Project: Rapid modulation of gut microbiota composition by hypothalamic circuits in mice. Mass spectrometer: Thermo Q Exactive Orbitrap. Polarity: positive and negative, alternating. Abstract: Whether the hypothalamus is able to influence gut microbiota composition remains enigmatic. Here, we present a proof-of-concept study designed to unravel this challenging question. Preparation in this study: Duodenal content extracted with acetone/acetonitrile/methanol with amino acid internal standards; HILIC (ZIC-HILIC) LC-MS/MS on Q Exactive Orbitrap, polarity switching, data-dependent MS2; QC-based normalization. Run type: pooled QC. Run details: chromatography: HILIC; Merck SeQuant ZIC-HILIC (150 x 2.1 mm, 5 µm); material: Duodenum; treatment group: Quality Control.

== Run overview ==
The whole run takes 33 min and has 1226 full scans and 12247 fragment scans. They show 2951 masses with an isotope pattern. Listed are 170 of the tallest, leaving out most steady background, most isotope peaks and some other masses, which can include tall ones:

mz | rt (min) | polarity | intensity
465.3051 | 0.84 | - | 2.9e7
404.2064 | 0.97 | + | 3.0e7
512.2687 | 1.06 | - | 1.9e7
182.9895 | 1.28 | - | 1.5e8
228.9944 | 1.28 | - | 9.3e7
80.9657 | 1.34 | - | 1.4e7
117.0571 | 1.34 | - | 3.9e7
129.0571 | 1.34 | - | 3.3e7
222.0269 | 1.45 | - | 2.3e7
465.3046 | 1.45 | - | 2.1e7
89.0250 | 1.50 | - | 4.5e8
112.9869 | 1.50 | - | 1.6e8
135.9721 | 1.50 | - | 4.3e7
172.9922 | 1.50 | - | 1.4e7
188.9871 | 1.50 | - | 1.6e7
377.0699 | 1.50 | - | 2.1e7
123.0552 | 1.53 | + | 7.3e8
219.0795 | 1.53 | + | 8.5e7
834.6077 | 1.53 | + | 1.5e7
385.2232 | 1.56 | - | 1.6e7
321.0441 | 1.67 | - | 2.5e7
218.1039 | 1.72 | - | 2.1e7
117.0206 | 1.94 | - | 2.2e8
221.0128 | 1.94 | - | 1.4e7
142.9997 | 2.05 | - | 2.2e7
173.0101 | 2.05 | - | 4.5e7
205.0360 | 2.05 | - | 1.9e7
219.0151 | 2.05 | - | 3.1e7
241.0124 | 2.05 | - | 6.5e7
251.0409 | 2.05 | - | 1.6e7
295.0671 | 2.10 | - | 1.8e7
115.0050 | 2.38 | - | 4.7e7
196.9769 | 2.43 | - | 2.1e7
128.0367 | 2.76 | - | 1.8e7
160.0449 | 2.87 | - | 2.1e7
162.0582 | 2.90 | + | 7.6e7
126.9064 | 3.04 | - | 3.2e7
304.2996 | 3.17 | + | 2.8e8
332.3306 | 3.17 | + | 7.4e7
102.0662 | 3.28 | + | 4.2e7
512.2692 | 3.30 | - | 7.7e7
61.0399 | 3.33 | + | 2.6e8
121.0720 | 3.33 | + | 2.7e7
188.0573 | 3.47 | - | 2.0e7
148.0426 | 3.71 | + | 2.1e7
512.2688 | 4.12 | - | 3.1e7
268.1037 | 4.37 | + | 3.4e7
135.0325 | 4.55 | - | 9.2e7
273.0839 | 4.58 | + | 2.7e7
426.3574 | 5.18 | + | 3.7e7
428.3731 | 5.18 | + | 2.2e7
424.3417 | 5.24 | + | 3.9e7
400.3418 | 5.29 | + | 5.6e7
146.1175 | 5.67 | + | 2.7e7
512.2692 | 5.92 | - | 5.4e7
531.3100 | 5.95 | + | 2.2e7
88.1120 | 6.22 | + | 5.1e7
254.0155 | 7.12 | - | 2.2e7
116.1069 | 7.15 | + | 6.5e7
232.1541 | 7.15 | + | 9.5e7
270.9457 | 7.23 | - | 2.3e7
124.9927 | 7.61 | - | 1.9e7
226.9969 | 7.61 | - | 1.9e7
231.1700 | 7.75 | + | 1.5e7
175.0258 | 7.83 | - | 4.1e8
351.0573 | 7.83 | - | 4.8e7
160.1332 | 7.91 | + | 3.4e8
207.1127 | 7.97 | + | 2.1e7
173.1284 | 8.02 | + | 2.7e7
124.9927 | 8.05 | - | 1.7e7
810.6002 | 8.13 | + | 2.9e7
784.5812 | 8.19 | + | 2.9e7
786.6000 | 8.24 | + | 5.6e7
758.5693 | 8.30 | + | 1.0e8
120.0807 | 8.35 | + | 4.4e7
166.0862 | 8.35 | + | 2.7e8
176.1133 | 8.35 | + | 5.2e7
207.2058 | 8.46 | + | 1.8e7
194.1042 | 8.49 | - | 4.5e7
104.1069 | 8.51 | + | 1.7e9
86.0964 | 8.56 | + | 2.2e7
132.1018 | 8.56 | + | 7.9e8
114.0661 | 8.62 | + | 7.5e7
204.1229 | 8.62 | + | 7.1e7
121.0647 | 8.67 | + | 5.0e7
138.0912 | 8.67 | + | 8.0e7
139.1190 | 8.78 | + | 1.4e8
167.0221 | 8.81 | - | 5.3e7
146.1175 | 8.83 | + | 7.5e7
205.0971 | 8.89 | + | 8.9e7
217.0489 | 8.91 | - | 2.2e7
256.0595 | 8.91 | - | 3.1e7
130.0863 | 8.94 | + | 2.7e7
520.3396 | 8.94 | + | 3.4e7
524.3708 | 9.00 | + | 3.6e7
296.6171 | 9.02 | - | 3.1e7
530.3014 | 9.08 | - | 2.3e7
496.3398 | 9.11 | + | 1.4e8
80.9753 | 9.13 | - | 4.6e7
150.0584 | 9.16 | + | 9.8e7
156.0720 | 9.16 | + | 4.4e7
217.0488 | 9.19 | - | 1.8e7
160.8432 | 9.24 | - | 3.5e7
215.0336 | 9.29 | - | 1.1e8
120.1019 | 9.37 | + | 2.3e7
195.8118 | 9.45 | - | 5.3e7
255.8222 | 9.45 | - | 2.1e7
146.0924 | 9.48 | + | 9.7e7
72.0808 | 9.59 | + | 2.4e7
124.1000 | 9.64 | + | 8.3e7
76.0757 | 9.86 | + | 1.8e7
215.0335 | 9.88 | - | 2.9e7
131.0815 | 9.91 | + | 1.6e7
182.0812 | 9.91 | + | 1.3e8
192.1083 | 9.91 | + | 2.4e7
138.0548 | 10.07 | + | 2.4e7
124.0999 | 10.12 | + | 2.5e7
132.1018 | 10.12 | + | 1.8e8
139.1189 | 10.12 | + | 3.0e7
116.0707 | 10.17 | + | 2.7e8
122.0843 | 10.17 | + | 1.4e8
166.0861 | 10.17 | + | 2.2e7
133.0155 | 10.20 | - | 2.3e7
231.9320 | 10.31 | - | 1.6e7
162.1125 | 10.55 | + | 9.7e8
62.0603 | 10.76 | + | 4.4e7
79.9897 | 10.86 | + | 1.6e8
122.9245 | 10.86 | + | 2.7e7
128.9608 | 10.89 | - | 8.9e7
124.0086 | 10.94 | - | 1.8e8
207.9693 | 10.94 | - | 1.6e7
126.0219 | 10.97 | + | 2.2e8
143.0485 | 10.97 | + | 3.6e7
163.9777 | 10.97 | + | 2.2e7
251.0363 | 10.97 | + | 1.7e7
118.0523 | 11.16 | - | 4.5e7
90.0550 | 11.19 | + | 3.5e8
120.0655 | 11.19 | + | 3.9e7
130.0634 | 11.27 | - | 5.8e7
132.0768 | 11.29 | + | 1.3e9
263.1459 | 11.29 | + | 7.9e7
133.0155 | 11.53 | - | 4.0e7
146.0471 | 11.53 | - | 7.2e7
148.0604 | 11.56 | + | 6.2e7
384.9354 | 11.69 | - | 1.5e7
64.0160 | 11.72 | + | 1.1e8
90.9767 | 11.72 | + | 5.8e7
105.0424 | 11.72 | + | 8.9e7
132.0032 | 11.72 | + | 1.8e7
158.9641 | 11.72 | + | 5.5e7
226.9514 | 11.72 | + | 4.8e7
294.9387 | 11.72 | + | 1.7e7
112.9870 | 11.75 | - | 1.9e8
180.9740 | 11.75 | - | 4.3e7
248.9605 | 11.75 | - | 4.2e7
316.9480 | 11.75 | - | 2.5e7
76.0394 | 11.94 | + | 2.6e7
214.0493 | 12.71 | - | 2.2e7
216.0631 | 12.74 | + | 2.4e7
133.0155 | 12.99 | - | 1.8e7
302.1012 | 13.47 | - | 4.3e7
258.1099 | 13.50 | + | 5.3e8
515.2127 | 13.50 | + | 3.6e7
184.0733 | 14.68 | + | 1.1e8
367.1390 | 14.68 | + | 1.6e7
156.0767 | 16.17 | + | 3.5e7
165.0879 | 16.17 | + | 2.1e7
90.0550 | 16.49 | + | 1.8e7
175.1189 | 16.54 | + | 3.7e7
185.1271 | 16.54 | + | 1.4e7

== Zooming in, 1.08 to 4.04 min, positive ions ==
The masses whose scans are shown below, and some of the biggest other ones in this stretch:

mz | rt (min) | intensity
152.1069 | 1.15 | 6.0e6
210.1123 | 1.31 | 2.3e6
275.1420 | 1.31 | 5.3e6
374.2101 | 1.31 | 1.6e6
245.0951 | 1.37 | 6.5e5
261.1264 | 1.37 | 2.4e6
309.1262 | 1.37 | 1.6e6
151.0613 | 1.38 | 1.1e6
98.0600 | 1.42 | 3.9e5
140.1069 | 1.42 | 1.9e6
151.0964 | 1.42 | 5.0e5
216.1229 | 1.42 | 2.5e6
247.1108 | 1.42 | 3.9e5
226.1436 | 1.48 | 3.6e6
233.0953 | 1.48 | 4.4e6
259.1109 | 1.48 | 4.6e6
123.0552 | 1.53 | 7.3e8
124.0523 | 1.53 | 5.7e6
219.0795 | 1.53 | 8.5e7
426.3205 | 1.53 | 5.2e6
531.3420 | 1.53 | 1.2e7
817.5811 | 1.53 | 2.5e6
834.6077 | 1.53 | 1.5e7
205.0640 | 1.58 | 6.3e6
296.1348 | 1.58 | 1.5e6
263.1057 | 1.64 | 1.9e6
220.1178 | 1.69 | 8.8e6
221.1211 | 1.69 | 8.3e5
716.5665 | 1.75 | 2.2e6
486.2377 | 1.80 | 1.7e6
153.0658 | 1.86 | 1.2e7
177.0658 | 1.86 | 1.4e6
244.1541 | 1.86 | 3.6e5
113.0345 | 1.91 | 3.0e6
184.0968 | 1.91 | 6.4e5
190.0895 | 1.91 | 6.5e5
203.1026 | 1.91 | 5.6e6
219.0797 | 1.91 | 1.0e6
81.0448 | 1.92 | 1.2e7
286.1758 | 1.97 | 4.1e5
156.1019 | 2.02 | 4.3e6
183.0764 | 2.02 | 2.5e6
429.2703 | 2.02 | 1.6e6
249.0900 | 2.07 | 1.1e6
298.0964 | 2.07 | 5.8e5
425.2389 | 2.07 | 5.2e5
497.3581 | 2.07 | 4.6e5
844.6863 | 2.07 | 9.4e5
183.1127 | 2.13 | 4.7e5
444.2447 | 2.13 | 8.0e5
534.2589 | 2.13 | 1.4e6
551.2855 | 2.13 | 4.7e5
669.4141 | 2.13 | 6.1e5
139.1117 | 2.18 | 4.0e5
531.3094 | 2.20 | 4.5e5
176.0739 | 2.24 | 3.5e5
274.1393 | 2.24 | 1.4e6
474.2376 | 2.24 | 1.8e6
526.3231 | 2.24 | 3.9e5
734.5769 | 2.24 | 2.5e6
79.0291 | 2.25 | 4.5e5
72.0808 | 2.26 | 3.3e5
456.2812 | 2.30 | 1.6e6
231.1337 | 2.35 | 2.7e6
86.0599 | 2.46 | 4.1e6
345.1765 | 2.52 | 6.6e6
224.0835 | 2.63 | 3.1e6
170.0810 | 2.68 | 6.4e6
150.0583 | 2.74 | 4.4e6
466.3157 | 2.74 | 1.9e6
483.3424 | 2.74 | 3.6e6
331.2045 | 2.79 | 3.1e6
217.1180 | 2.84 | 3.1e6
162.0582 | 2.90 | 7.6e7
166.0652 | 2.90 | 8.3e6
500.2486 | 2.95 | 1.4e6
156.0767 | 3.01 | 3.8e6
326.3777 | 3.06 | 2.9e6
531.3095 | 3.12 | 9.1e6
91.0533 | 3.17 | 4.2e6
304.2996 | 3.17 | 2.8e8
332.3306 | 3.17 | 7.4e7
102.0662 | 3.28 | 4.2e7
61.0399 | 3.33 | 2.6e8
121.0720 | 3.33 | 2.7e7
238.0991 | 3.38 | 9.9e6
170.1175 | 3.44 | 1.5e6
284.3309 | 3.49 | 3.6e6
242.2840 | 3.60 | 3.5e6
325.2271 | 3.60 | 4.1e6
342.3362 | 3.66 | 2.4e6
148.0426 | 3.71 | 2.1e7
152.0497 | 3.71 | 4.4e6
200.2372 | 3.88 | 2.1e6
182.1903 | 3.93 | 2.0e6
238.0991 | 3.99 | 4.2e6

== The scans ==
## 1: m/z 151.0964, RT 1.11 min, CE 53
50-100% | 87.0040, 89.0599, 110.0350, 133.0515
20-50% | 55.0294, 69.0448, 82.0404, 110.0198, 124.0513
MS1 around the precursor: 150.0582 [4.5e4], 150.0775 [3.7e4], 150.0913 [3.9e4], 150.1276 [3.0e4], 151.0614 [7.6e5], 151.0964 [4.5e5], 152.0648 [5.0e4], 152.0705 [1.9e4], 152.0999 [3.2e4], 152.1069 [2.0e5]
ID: Likely Triethylene glycol, OCCOCCOCCO (C6H14O4, [M+H]+). The spectrum may be mixed.

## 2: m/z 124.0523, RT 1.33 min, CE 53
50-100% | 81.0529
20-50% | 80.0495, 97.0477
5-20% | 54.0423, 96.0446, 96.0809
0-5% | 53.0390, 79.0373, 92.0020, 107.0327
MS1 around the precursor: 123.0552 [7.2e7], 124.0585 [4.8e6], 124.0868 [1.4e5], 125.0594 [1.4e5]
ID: Fragments with one fitting formula: 96.0446 C5H6NO+, 80.0495 C5H6N+. The spectrum may be mixed.

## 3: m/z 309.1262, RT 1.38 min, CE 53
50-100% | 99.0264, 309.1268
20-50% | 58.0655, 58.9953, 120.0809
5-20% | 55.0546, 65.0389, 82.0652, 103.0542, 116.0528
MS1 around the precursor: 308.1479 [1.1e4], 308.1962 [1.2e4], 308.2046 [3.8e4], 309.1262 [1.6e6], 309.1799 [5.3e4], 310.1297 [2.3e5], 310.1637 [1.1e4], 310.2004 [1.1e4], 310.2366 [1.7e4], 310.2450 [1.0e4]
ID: Ion C15H21N2O3S+, likely [M+H]+ of C15H20N2O3S; structure open. Confidence 0.84. Likely class: Carboxylic acids and derivatives.
Assigned peaks: 55.0546 C4H7+ | 58.0655 C3H8N+ | 58.9953 C2H3S+ | 65.0389 C5H5+ | 82.0652 C5H8N+ | 99.0264 C5H7S+ | 103.0542 C8H7+ | 116.0528 C5H10NS+ | 120.0809 C8H10N+ | 309.1268 C15H21N2O3S+ precursor
Candidates for C15H20N2O3S [M+H]+, with the chance of each: CC1(C)NC(C(=O)NC(Cc2ccccc2)C(=O)O)CS1 (in silico), p=0.20 | none of these, p=0.80

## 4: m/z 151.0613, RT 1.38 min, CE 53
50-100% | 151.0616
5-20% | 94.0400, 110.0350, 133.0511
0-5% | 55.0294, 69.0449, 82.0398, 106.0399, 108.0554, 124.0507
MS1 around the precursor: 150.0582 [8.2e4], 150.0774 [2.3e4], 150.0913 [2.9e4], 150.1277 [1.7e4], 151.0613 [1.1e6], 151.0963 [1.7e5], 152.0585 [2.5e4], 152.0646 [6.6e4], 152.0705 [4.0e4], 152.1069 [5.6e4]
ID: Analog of Hypoxanthine (O=c1[nH]cnc2[nH]cnc12); mass difference +14.0157, +CH2. That gives C6H6N4O ([M+H]+). The formula is firmer than the structure.
Assigned peaks: 55.0294 C2H3N2+ loss of C4H4N2O | 69.0449 C3H5N2+ loss of C3H2N2O | 82.0398 C3H4N3+ loss of C3H3NO | 94.0400 C4H4N3+ loss of C2H3NO | 106.0399 C5H4N3+ loss of CH3NO | 108.0554 C5H6N3+ loss of HNCO | 110.0350 C4H4N3O+ loss of C2H3N | 124.0507 C5H6N3O+ loss of HCN | 133.0511 C6H5N4+ loss of H2O | 151.0616 C6H7N4O+ precursor

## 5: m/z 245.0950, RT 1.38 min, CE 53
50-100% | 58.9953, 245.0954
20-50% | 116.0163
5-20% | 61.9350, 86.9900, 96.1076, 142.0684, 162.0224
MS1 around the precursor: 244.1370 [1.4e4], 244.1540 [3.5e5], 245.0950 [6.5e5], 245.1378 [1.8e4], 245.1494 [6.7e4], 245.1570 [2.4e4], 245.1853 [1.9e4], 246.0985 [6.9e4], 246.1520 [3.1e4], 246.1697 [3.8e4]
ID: Ion formula probably C10H17N2O3S+. Confidence 0.59.
Assigned peaks: 58.9953 C2H3S+ | 86.9900 C3H3OS+ | 116.0163 C4H6NOS+ | 142.0684 C7H12NS+ | 162.0224 C5H8NO3S+ loss of C5H9N | 245.0954 C10H17N2O3S+ precursor
Candidates for C10H16N2O3S [M+H]+, with the chance of each: CCC(C)C1=NC(C(=O)NCC(=O)O)CS1 (in silico), p=0.11 | none of these, p=0.89

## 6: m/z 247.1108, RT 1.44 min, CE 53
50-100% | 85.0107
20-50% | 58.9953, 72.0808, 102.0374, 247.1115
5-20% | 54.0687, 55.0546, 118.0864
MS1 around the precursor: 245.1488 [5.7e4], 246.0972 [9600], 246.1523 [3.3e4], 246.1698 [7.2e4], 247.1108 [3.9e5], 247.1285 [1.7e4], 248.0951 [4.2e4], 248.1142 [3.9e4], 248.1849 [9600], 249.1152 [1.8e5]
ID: Ion C10H19N2O3S+, likely [M+H]+ of C10H18N2O3S; structure open. Confidence 0.84. Likely class: Carboxylic acids and derivatives.
Assigned peaks: 55.0546 C4H7+ | 58.9953 C2H3S+ | 72.0808 C4H10N+ | 85.0107 C4H5S+ | 102.0374 C4H8NS+ | 118.0864 C5H12NO2+ | 247.1115 C10H19N2O3S+ precursor
Candidates for C10H18N2O3S [M+H]+, with the chance of each: CC1NC(C(=O)NC(C(=O)O)C(C)C)CS1 (in silico), p=0.08 | C=CSCC(N)C(=O)NC(C(=O)O)C(C)C (in silico), p=0.05 | CC(C)C(NC(=O)C1CC(S)CN1)C(=O)O, p=0.05 | none of these, p=0.82

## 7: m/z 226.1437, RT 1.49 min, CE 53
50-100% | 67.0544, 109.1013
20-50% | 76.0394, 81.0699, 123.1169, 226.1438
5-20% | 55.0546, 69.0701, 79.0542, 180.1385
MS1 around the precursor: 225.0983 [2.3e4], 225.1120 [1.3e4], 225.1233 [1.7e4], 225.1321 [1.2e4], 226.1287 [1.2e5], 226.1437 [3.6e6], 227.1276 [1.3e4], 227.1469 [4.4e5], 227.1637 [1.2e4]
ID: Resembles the [M+H]+ spectrum of FA 9:2 (m/z 155.1067); the precursor differs by +C3H5NO. Likely C12H19NO3, observed as [M+H]+. Treat the relationship as a lead only.
Assigned peaks: 55.0546 C4H7+ | 67.0544 C5H7+ | 69.0701 C5H9+ | 79.0542 C6H7+ | 81.0699 C6H9+ | 109.1013 C8H13+ | 180.1385 C11H18NO+ loss of CH2O2 | 226.1438 C12H20NO3+ precursor

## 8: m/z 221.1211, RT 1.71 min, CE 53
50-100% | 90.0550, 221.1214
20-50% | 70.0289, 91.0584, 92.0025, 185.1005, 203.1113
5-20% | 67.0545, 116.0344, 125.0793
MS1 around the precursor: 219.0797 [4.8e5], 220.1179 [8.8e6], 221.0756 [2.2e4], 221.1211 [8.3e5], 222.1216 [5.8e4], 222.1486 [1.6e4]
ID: The ion is C9H18NO5+. The selected precursor is its M+1 isotope peak.

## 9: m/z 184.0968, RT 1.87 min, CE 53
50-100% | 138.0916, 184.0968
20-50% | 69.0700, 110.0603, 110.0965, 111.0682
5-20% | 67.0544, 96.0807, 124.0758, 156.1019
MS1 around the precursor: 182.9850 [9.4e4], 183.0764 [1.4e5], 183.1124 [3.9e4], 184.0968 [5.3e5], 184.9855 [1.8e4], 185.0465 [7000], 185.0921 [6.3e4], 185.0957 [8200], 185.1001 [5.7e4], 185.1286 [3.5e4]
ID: The ion is C9H14NO3+. Confidence 0.99.
Assigned peaks: 67.0544 C5H7+ | 69.0700 C5H9+ | 96.0807 C6H10N+ loss of C3H4O3 | 110.0603 C6H8NO+ loss of C3H6O2 | 110.0965 C7H12N+ loss of C2H2O3 | 124.0758 C7H10NO+ loss of C2H4O2 | 138.0916 C8H12NO+ loss of CH2O2 | 156.1019 C8H14NO2+ loss of CO | 184.0968 C9H14NO3+ precursor

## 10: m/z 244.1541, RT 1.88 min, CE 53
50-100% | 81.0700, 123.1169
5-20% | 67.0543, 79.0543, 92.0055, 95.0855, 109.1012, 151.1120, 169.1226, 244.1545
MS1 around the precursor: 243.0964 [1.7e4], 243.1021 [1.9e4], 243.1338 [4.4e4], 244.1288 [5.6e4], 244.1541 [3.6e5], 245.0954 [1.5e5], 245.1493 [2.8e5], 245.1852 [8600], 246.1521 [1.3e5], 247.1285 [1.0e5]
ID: The ion is C12H22NO4+. Confidence 0.99. Likely class: Carboxylic acids and derivatives.
Assigned peaks: 67.0543 C5H7+ | 79.0543 C6H7+ | 81.0700 C6H9+ | 95.0855 C7H11+ | 109.1012 C8H13+ | 123.1169 C9H15+ | 151.1120 C10H15O+ loss of C2H7NO3 | 169.1226 C10H17O2+ loss of C2H5NO2 | 244.1545 C12H22NO4+ precursor

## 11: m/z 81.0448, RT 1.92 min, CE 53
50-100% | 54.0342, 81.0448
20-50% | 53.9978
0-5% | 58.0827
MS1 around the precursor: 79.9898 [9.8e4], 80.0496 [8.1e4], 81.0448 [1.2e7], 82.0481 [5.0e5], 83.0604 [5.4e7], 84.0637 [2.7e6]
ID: The ion is C4H5N2+. Confidence 0.96.
Assigned peaks: 54.0342 C3H4N+ loss of HCN | 81.0448 C4H5N2+ precursor
Candidates for C4H4N2 [M+H]+, with the chance of each: Pyrimidine, c1cncnc1, p=0.14 | Pyrazine, c1cnccn1, p=0.07 | Pyridazine, c1ccnnc1, p=0.03 | none of these, p=0.76

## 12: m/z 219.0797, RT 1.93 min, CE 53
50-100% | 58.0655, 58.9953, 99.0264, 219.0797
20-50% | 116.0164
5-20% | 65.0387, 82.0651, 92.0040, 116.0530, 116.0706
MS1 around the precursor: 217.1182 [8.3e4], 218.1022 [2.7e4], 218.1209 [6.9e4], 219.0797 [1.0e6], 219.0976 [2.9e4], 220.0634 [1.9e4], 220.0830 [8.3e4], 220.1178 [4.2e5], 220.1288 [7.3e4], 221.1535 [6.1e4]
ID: Ion C8H15N2O3S+, likely [M+H]+ of C8H14N2O3S; structure open. Confidence 1.00. Likely class: Carboxylic acids and derivatives.
Assigned peaks: 58.0655 C3H8N+ | 58.9953 C2H3S+ | 65.0387 C5H5+ | 82.0651 C5H8N+ | 99.0264 C5H7S+ | 116.0164 C4H6NOS+ | 116.0530 C5H10NS+ | 116.0706 C5H10NO2+ | 219.0797 C8H15N2O3S+ precursor
Candidates for C8H14N2O3S [M+H]+, with the chance of each: CC1(C)NC(C(=O)NCC(=O)O)CS1 (in silico), p=0.18 | CCC1NC(C(=O)NCC(=O)O)CS1 (in silico), p=0.04 | none of these, p=0.78

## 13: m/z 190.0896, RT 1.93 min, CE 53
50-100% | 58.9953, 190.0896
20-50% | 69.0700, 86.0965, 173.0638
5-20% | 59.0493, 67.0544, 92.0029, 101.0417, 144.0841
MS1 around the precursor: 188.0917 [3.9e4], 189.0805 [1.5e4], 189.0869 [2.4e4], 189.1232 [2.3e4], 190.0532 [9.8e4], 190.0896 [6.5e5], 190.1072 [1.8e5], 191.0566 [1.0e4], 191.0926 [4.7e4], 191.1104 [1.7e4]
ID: Ion C8H16NO2S+, likely [M+H]+ of C8H15NO2S; structure open. Confidence 0.94. Likely class: Carboxylic acids and derivatives.
Assigned peaks: 58.9953 C2H3S+ | 59.0493 C3H7O+ | 67.0544 C5H7+ | 69.0700 C5H9+ | 86.0965 C5H12N+ | 101.0417 C5H9S+ loss of C3H7NO2 | 144.0841 C7H14NS+ loss of CH2O2 | 173.0638 C8H13O2S+ loss of NH3 | 190.0896 C8H16NO2S+ precursor
Candidates for C8H15NO2S [M+H]+, with the chance of each: 2-(2-methylpropyl)-1,3-thiazolidine-4-carboxylic acid, CC(C)CC1NC(C(=O)O)CS1, p=0.35 | 2-butyl-1,3-thiazolidine-4-carboxylic acid, CCCCC1NC(C(=O)O)CS1, p=0.17 | 2-butan-2-yl-1,3-thiazolidine-4-carboxylic acid, CCC(C)C1NC(C(=O)O)CS1, p=0.03 | none of these, p=0.45

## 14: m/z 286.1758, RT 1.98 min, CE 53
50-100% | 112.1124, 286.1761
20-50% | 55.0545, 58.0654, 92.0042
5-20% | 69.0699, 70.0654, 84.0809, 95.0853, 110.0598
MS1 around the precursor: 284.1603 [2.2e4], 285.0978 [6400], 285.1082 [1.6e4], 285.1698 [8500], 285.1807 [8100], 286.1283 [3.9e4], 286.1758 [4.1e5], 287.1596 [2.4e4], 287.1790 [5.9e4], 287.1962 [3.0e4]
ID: The ion is C13H24N3O4+. Another ion of the same compound would help confirm this. Confidence 0.94.
Assigned peaks: 55.0545 C4H7+ | 58.0654 C3H8N+ | 69.0699 C5H9+ | 70.0654 C4H8N+ | 84.0809 C5H10N+ | 95.0853 C7H11+ | 110.0598 C6H8NO+ | 112.1124 C7H14N+ | 286.1761 C13H24N3O4+ precursor

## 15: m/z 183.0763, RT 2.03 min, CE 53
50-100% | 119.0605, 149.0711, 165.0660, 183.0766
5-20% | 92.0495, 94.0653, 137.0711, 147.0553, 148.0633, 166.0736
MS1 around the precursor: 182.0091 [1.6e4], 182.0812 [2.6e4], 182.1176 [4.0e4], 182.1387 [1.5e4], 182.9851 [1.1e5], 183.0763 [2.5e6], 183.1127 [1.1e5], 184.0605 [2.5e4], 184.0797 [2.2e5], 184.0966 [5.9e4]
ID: Ion C8H11N2O3+, likely [M+H]+ of C8H10N2O3; structure open. Confidence 0.97.
Assigned peaks: 92.0495 C6H6N+ loss of C2H5NO3 | 94.0653 C6H8N+ loss of C2H3NO3 | 119.0605 C7H7N2+ loss of CH2O2 + H2O | 137.0711 C7H9N2O+ loss of CH2O2 | 147.0553 C8H7N2O+ loss of 2 H2O | 148.0633 C8H8N2O+• | 165.0660 C8H9N2O2+ loss of H2O | 166.0736 C8H10N2O2+• | 183.0766 C8H11N2O3+ precursor
Candidates for C8H10N2O3 [M+H]+, with the chance of each: Cc1ncc(CO)c(C=NO)c1O, p=0.39 | Cc1c(CO)cnc(C=NO)c1O, p=0.08 | none of these, p=0.53

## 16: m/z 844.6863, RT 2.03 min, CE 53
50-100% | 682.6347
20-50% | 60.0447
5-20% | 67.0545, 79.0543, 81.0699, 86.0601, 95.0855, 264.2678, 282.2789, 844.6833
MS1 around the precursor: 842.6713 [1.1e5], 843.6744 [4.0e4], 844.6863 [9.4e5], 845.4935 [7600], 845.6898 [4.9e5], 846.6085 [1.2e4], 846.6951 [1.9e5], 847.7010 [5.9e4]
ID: The ion is C48H94NO10+. Confidence 0.90.
Assigned peaks: 60.0447 C2H6NO+ | 67.0545 C5H7+ | 79.0543 C6H7+ | 81.0699 C6H9+ | 86.0601 C4H8NO+ | 95.0855 C7H11+ | 282.2789 C18H36NO+ | 682.6347 C42H84NO5+ | 844.6833 C48H94NO10+ precursor

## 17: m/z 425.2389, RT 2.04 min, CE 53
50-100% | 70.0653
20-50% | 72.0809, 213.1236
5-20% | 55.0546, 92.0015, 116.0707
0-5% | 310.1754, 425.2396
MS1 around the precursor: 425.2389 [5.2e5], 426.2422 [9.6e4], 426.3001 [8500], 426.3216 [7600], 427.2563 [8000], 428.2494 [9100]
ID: Ion C20H33N4O6+, likely [M+H]+ of C20H32N4O6; structure open. Confidence 0.96. Likely class: Polypeptides.
Assigned peaks: 55.0546 C4H7+ | 70.0653 C4H8N+ | 72.0809 C4H10N+ | 116.0707 C5H10NO2+ | 213.1236 C10H17N2O3+ | 425.2396 C20H33N4O6+ precursor
Candidates for C20H32N4O6 [M+H]+, with the chance of each: CC(=O)NC(C)C(=O)NC(C(=O)N1CCCC1C(=O)N1CCCC1C(=O)O)C(C)C (in silico), p=0.17 | none of these, p=0.83

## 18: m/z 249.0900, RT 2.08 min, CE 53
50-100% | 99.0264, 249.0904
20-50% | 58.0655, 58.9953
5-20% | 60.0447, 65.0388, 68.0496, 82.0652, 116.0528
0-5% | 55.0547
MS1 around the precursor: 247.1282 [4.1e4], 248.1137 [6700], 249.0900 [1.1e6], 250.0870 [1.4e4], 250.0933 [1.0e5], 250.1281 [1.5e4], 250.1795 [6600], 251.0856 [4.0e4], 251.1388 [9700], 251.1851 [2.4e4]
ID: The ion is C9H17N2O4S+. Confidence 0.98. Likely class: Carboxylic acids and derivatives.
Assigned peaks: 55.0547 C4H7+ | 58.0655 C3H8N+ | 58.9953 C2H3S+ | 60.0447 C2H6NO+ | 65.0388 C5H5+ | 68.0496 C4H6N+ | 82.0652 C5H8N+ | 99.0264 C5H7S+ | 116.0528 C5H10NS+ | 249.0904 C9H17N2O4S+ precursor

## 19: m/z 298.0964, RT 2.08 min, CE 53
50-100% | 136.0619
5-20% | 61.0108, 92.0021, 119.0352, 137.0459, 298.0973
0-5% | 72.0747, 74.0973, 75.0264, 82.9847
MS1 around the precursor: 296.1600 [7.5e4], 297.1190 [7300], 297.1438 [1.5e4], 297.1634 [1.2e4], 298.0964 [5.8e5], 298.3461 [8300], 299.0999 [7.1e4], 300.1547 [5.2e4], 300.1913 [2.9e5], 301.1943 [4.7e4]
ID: C11H15N5O3S, seen as [M+H]+. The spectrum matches 5'-methylthioadenosine, n1(C2OC(CSC)C(O)C2O)cnc2c(N)ncnc21 (MSI level 2). Class: Nucleosides, nucleotides, and analogues / 5-deoxyribonucleosides.
Assigned peaks: 61.0108 C2H5S+ | 75.0264 C3H7S+ | 119.0352 C5H3N4+ | 136.0619 C5H6N5+ protonated adenine | 137.0459 C5H5N4O+ | 298.0973 C11H16N5O3S+ precursor

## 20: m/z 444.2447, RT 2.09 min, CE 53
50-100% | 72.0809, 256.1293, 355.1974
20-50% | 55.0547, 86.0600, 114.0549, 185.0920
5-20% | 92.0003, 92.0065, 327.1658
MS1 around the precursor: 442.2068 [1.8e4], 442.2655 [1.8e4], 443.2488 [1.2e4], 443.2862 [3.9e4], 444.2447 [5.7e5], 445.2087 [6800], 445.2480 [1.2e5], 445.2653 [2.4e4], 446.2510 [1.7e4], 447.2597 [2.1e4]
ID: Ion C19H34N5O7+, likely [M+H]+ of C19H33N5O7; structure open. Confidence 0.97. Likely class: Carboxylic acids and derivatives.
Assigned peaks: 55.0547 C4H7+ | 72.0809 C4H10N+ | 86.0600 C4H8NO+ | 92.0003 C4N2O+• | 114.0549 C5H8NO2+ | 185.0920 C8H13N2O3+ | 256.1293 C11H18N3O4+ | 327.1658 C14H23N4O5+ | 355.1974 C16H27N4O5+ loss of C3H7NO2
Candidates for C19H33N5O7 [M+H]+, with the chance of each: CC(=O)NC(C)C(=O)NC(C)C(=O)NC(C)C(=O)NC(C(=O)NC(C)C(=O)O)C(C)C (in silico), p=0.13 | none of these, p=0.87

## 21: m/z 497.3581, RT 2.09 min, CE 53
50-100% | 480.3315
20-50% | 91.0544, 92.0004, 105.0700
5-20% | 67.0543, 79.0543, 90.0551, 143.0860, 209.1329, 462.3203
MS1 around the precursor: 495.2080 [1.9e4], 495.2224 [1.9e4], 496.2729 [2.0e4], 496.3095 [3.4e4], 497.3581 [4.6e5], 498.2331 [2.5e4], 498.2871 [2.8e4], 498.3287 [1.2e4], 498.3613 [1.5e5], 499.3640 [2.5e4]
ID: Ion C27H49N2O6+, likely [M+NH4]+ of C27H45NO6; structure open. Confidence 0.95. Likely class: Steroids and steroid derivatives.
Assigned peaks: 67.0543 C5H7+ | 79.0543 C6H7+ | 90.0551 C3H8NO2+ | 91.0544 C7H7+ | 92.0004 C4N2O+• | 105.0700 C8H9+ | 143.0860 C11H11+ | 209.1329 C16H17+ | 480.3315 C27H46NO6+ loss of NH3

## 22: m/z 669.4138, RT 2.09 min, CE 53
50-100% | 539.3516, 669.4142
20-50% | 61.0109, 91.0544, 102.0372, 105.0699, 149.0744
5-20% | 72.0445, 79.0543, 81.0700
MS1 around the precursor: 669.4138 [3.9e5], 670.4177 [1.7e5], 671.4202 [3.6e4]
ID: Ion C35H61N2O8S+, likely [M+H]+ of C35H60N2O8S; structure open. Confidence 0.92.
Assigned peaks: 61.0109 C2H5S+ | 72.0445 C3H6NO+ | 79.0543 C6H7+ | 81.0700 C6H9+ | 91.0544 C7H7+ | 102.0372 C4H8NS+ | 105.0699 C8H9+ | 149.0744 C5H13N2OS+ | 539.3516 C29H51N2O5S+ | 669.4142 C35H61N2O8S+ precursor
Candidates for C35H60N2O8S [M+H]+, with the chance of each: CC(CCC(=O)SCCNC(=O)CCNC(=O)C(O)C(C)(C)CO)C1CCC2C3C(O)CC4CC(O)CCC4(C)C3CC(O)C12C (in silico), p=0.17 | none of these, p=0.83

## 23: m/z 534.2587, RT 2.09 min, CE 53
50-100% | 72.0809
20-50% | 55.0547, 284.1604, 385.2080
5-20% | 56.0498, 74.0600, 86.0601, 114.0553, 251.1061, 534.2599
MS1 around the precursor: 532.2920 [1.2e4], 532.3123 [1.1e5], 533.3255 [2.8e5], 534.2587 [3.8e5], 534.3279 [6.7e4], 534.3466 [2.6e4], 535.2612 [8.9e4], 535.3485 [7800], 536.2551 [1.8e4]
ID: Ion C22H40N5O8S+, likely [M+H]+ of C22H39N5O8S; structure open. Confidence 0.95. Likely class: Carboxylic acids and derivatives.
Assigned peaks: 55.0547 C4H7+ | 56.0498 C3H6N+ | 72.0809 C4H10N+ | 74.0600 C3H8NO+ | 86.0601 C4H8NO+ | 114.0553 C5H8NO2+ | 284.1604 C13H22N3O4+ | 385.2080 C17H29N4O6+ | 534.2599 C22H40N5O8S+ precursor

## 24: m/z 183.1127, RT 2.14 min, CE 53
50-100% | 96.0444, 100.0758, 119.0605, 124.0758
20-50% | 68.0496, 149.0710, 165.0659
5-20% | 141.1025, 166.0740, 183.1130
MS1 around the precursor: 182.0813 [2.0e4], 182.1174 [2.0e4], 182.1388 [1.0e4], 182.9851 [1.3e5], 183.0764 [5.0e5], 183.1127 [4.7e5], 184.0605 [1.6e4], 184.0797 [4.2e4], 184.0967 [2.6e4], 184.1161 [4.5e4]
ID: The ion is C9H15N2O2+. Confidence 0.99.
Assigned peaks: 68.0496 C4H6N+ | 96.0444 C5H6NO+ loss of C4H9NO | 100.0758 C5H10NO+ loss of C4H5NO | 119.0605 C7H7N2+ | 124.0758 C7H10NO+ loss of C2H5NO | 141.1025 C7H13N2O+ loss of C2H2O | 149.0710 C8H9N2O+ | 183.1130 C9H15N2O2+ precursor
Candidates for C9H14N2O2 [M+H]+, with the chance of each: CC(=O)NCCCN1CC=CC1=O (in silico), p=0.08 | CC#CC(=O)NCCCNC(C)=O (in silico), p=0.03 | none of these, p=0.89

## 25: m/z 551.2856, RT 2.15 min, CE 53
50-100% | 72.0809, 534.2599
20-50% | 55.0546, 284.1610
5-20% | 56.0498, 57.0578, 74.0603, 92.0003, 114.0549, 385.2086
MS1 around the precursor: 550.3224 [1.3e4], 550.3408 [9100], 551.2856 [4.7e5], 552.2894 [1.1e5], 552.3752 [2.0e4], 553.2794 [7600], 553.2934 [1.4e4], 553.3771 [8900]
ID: Appears at about the same time as scan 23, and together they fit one molecule, C22H39N5O8S, as [M+H]+ there and [M+NH4]+ here. That would make the ion C22H43N6O8S+.
Assigned peaks: 55.0546 C4H7+ | 56.0498 C3H6N+ | 72.0809 C4H10N+ | 74.0603 C3H8NO+ | 92.0003 C4N2O+• | 114.0549 C5H8NO2+ | 284.1610 C13H22N3O4+ | 385.2086 C17H29N4O6+ | 534.2599 C22H40N5O8S+ loss of NH3
Candidates for C22H39N5O8S [M+NH4]+, with the chance of each: CSCCC(NC(=O)C(NC(=O)C(NC(=O)C(C)NC(=O)C(C)NC(C)=O)C(C)C)C(C)O)C(=O)O (in silico), p=0.12 | none of these, p=0.88

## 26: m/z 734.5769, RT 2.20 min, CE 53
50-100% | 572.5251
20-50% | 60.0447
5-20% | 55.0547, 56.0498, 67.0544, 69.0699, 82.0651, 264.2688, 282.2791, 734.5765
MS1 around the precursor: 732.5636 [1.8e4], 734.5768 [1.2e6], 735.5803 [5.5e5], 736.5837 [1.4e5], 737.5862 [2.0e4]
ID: The ion is C40H80NO10+. Confidence 0.92.
Assigned peaks: 55.0547 C4H7+ | 56.0498 C3H6N+ | 60.0447 C2H6NO+ | 67.0544 C5H7+ | 69.0699 C5H9+ | 82.0651 C5H8N+ | 264.2688 C18H34N+ | 282.2791 C18H36NO+ | 572.5251 C34H70NO5+ | 734.5765 C40H80NO10+ precursor

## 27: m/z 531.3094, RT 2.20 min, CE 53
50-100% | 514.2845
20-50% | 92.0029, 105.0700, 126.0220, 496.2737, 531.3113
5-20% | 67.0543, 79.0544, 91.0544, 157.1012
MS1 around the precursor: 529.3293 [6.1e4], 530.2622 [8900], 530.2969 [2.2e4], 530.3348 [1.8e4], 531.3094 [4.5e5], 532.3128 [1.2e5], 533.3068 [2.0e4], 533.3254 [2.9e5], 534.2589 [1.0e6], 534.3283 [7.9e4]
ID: Ion C26H47N2O7S+; neutral C26H43NO7S, RDBE 6; structure open.
Assigned peaks: 67.0543 C5H7+ | 79.0544 C6H7+ | 91.0544 C7H7+ | 105.0700 C8H9+ | 126.0220 C2H8NO3S+ | 157.1012 C12H13+ | 496.2737 C26H42NO6S+ loss of H2O + NH3 | 514.2845 C26H44NO7S+ loss of NH3 | 531.3113 C26H47N2O7S+ precursor

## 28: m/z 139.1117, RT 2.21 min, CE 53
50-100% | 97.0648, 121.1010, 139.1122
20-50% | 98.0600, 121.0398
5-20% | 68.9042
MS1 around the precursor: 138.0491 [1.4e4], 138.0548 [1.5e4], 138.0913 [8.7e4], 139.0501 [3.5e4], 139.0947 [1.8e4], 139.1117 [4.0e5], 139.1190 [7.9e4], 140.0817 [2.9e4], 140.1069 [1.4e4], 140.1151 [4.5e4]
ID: Ion C9H15O+, likely [M+H]+ of C9H14O; structure open. Confidence 0.71.
Assigned peaks: 97.0648 C6H9O+ loss of C3H6 | 121.1010 C9H13+ loss of H2O | 139.1122 C9H15O+ precursor
Candidates for C9H14O [M+H]+, with the chance of each: CC(=O)C1CC=C(C)CC1, p=0.33 | 2-methyl-4-propan-2-ylcyclopent-2-en-1-one, CC1=CC(C(C)C)CC1=O, p=0.04 | none of these, p=0.63

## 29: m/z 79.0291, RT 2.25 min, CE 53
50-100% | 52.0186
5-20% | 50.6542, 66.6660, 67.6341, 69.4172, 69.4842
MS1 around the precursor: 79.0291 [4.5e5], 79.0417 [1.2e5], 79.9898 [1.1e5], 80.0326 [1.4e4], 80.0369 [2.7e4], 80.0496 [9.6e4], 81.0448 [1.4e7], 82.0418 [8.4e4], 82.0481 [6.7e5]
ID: Ion C4H3N2+, likely [M+H]+ of C4H2N2; structure open. This scan alone may not settle the call. Confidence 0.78.
Assigned peaks: 52.0186 C3H2N+ loss of HCN

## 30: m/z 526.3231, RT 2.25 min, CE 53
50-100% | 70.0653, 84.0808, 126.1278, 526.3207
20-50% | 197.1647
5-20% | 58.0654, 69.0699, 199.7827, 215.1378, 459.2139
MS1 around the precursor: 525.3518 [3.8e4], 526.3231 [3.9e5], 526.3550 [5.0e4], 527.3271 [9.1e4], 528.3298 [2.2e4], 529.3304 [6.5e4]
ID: Fragments with one fitting formula: 126.1278 C8H16N+, 84.0808 C5H10N+, 70.0653 C4H8N+, 69.0699 C5H9+, 58.0654 C3H8N+. Possible markers: 84.0808 (lysine or pipecolate immonium), 70.0653 (proline immonium).

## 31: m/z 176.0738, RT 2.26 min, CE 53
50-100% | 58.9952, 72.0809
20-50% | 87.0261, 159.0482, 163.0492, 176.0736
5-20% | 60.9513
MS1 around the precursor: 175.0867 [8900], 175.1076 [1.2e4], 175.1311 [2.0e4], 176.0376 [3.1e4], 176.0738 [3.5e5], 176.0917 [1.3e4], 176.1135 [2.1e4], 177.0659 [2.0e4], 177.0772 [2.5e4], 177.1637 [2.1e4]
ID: Ion C7H14NO2S+, likely [M+H]+ of C7H13NO2S; structure open. Confidence 0.94. Likely class: Carboxylic acids and derivatives.
Assigned peaks: 58.9952 C2H3S+ | 72.0809 C4H10N+ | 87.0261 C4H7S+ loss of C3H7NO2 | 159.0482 C7H11O2S+ loss of NH3 | 176.0736 C7H14NO2S+ precursor
Candidates for C7H13NO2S [M+H]+, with the chance of each: 2-propyl-1,3-thiazolidine-4-carboxylic acid, CCCC1NC(C(=O)O)CS1, p=0.09 | 2-propan-2-yl-1,3-thiazolidine-4-carboxylic acid, CC(C)C1NC(C(=O)O)CS1, p=0.07 | none of these, p=0.84

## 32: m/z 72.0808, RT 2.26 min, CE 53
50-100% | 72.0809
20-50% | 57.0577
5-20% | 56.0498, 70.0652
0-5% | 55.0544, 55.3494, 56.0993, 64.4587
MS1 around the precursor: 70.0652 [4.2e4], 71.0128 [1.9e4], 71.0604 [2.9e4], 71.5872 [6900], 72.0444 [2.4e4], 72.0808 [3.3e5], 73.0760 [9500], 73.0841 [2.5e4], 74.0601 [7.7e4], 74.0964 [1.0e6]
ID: The ion is C4H10N+. Confidence 1.00.
Assigned peaks: 55.0544 C4H7+ loss of NH3 | 56.0498 C3H6N+ loss of CH4 | 72.0809 C4H10N+ precursor

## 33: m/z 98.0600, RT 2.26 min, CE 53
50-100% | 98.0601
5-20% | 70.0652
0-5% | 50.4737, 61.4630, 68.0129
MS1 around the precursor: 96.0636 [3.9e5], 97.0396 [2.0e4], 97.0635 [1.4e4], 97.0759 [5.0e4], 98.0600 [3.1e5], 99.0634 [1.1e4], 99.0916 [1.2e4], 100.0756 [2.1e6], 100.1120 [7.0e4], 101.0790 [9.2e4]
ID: The ion is C5H8NO+. This scan alone may not settle the call. Confidence 0.98.
Assigned peaks: 68.0129 C3H2NO+ loss of C2H6 | 70.0652 C4H8N+ loss of CO | 98.0601 C5H8NO+ precursor
Candidates for C5H7NO [M+H]+, with the chance of each: 2,4-Dimethyloxazole, Cc1coc(C)n1, p=0.42 | none of these, p=0.58

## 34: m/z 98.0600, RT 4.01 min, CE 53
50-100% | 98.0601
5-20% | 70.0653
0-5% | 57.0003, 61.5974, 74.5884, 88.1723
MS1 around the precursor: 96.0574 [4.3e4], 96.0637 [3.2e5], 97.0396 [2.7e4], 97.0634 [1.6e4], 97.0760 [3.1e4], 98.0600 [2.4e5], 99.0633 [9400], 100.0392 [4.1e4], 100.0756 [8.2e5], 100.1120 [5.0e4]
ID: The ion is C5H8NO+. This scan alone may not settle the call.

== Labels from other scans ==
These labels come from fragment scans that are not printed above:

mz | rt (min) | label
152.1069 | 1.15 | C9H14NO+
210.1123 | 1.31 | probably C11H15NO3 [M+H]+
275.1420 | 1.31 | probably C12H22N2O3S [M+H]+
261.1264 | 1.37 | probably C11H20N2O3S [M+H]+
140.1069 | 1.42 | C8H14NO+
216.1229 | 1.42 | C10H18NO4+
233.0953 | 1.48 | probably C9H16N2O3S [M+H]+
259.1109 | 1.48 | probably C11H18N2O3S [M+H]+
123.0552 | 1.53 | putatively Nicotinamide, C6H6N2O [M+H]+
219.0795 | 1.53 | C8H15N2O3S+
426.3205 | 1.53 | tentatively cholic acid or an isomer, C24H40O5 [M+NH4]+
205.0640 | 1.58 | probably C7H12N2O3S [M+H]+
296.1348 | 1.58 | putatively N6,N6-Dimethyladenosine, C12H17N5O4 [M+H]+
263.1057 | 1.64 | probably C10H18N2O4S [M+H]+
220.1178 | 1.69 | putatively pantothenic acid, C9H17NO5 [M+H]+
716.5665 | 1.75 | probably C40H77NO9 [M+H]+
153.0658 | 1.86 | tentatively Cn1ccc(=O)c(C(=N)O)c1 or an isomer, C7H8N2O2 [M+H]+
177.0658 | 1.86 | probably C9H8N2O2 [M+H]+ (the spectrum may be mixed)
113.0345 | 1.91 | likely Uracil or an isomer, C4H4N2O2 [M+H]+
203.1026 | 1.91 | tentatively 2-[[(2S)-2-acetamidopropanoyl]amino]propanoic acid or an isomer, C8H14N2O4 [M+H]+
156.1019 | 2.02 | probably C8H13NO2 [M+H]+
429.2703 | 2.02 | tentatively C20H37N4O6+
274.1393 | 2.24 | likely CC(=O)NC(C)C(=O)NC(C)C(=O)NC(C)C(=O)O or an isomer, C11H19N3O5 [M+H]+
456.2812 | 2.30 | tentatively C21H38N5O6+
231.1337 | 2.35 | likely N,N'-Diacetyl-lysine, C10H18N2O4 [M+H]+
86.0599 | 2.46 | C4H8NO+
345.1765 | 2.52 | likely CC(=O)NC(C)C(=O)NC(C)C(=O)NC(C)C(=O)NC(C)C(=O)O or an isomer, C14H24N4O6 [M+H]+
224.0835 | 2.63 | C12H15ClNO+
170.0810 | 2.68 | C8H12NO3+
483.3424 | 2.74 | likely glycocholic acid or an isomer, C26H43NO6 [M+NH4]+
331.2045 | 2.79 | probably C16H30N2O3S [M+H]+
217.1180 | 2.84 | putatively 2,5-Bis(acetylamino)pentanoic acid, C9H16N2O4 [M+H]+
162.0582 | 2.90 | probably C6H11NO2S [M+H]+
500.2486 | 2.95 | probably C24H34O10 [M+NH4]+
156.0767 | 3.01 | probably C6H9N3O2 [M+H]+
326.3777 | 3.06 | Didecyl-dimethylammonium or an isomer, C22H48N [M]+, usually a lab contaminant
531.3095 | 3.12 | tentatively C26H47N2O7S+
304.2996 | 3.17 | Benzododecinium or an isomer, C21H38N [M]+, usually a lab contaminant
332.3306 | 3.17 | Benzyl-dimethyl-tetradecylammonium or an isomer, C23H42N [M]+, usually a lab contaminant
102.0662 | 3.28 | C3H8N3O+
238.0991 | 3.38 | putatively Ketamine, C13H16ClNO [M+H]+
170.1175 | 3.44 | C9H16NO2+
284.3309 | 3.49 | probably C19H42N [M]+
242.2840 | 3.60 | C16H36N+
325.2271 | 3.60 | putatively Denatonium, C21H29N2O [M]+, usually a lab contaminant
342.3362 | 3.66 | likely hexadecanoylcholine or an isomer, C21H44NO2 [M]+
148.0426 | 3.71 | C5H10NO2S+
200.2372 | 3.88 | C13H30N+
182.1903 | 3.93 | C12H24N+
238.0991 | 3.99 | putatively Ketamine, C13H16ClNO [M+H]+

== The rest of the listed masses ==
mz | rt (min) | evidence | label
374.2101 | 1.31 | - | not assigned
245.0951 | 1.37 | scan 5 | tentatively C10H17N2O3S+
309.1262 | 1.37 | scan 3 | probably C15H20N2O3S [M+H]+
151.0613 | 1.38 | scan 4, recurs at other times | probably C6H6N4O [M+H]+ (perhaps background, or a peak's tail)
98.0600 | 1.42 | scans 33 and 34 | probably C5H8NO+
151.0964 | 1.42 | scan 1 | likely Triethylene glycol, C6H14O4 [M+H]+ (the spectrum may be mixed), usually a lab contaminant
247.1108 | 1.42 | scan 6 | probably C10H18N2O3S [M+H]+
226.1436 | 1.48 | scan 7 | probably C12H19NO3 [M+H]+
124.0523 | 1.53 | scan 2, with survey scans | probably an isotope peak of 123.0552
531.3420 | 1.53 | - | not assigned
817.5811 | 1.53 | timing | probably [2M+H]+ of the molecule that gives 426.3205 (tentatively cholic acid or an isomer)
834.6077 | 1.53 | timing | probably [2M+NH4]+ of the molecule that gives 426.3205 (tentatively cholic acid or an isomer)
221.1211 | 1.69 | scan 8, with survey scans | probably an isotope peak of 220.1178
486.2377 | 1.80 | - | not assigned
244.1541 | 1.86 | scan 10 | C12H22NO4+
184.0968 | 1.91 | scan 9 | C9H14NO3+
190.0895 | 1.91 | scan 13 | probably C8H15NO2S [M+H]+
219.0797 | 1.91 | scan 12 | probably C8H14N2O3S [M+H]+
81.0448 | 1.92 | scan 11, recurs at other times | C4H5N2+ (perhaps background, or a peak's tail)
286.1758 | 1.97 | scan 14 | probably C13H24N3O4+
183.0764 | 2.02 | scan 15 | probably C8H10N2O3 [M+H]+
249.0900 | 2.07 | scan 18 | C9H17N2O4S+
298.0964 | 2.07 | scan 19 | putatively 5'-methylthioadenosine, C11H15N5O3S [M+H]+
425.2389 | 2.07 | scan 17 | probably C20H32N4O6 [M+H]+
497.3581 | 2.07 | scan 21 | probably C27H45NO6 [M+NH4]+
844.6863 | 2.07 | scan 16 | C48H94NO10+
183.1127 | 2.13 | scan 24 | C9H15N2O2+
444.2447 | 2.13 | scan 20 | probably C19H33N5O7 [M+H]+
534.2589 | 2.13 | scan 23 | probably C22H39N5O8S [M+H]+
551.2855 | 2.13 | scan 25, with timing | probably [M+NH4]+ of the molecule that gives 534.2589 (C22H39N5O8S)
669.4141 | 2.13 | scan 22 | probably C35H60N2O8S [M+H]+
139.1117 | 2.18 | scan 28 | probably C9H14O [M+H]+
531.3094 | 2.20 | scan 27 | C26H47N2O7S+
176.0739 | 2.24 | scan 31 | probably C7H13NO2S [M+H]+
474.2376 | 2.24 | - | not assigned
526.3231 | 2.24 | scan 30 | not assigned
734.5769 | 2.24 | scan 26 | C40H80NO10+
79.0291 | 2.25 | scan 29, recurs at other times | probably C4H2N2 [M+H]+ (perhaps background, or a peak's tail)
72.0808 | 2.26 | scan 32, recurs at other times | C4H10N+ (perhaps background, or a peak's tail)
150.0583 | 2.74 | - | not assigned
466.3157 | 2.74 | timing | probably [M+H]+ of the molecule that gives 483.3424 (likely glycocholic acid or an isomer)
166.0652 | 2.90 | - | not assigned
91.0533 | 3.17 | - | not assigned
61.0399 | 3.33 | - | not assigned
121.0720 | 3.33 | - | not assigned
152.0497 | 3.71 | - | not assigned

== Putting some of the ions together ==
- At 1.53 min, 3 masses probably come from one molecule, tentatively cholic acid or an isomer (C24H40O5): 426.3205 [M+NH4]+, 817.5811 [2M+H]+ and 834.6077 [2M+NH4]+.
- At 2.13 min, 2 masses probably come from one molecule, C22H39N5O8S: 534.2589 [M+H]+ and 551.2855 [M+NH4]+.
- At 2.74 min, 2 masses probably come from one molecule, likely glycocholic acid or an isomer (C26H43NO6): 483.3424 [M+NH4]+ and 466.3157 [M+H]+.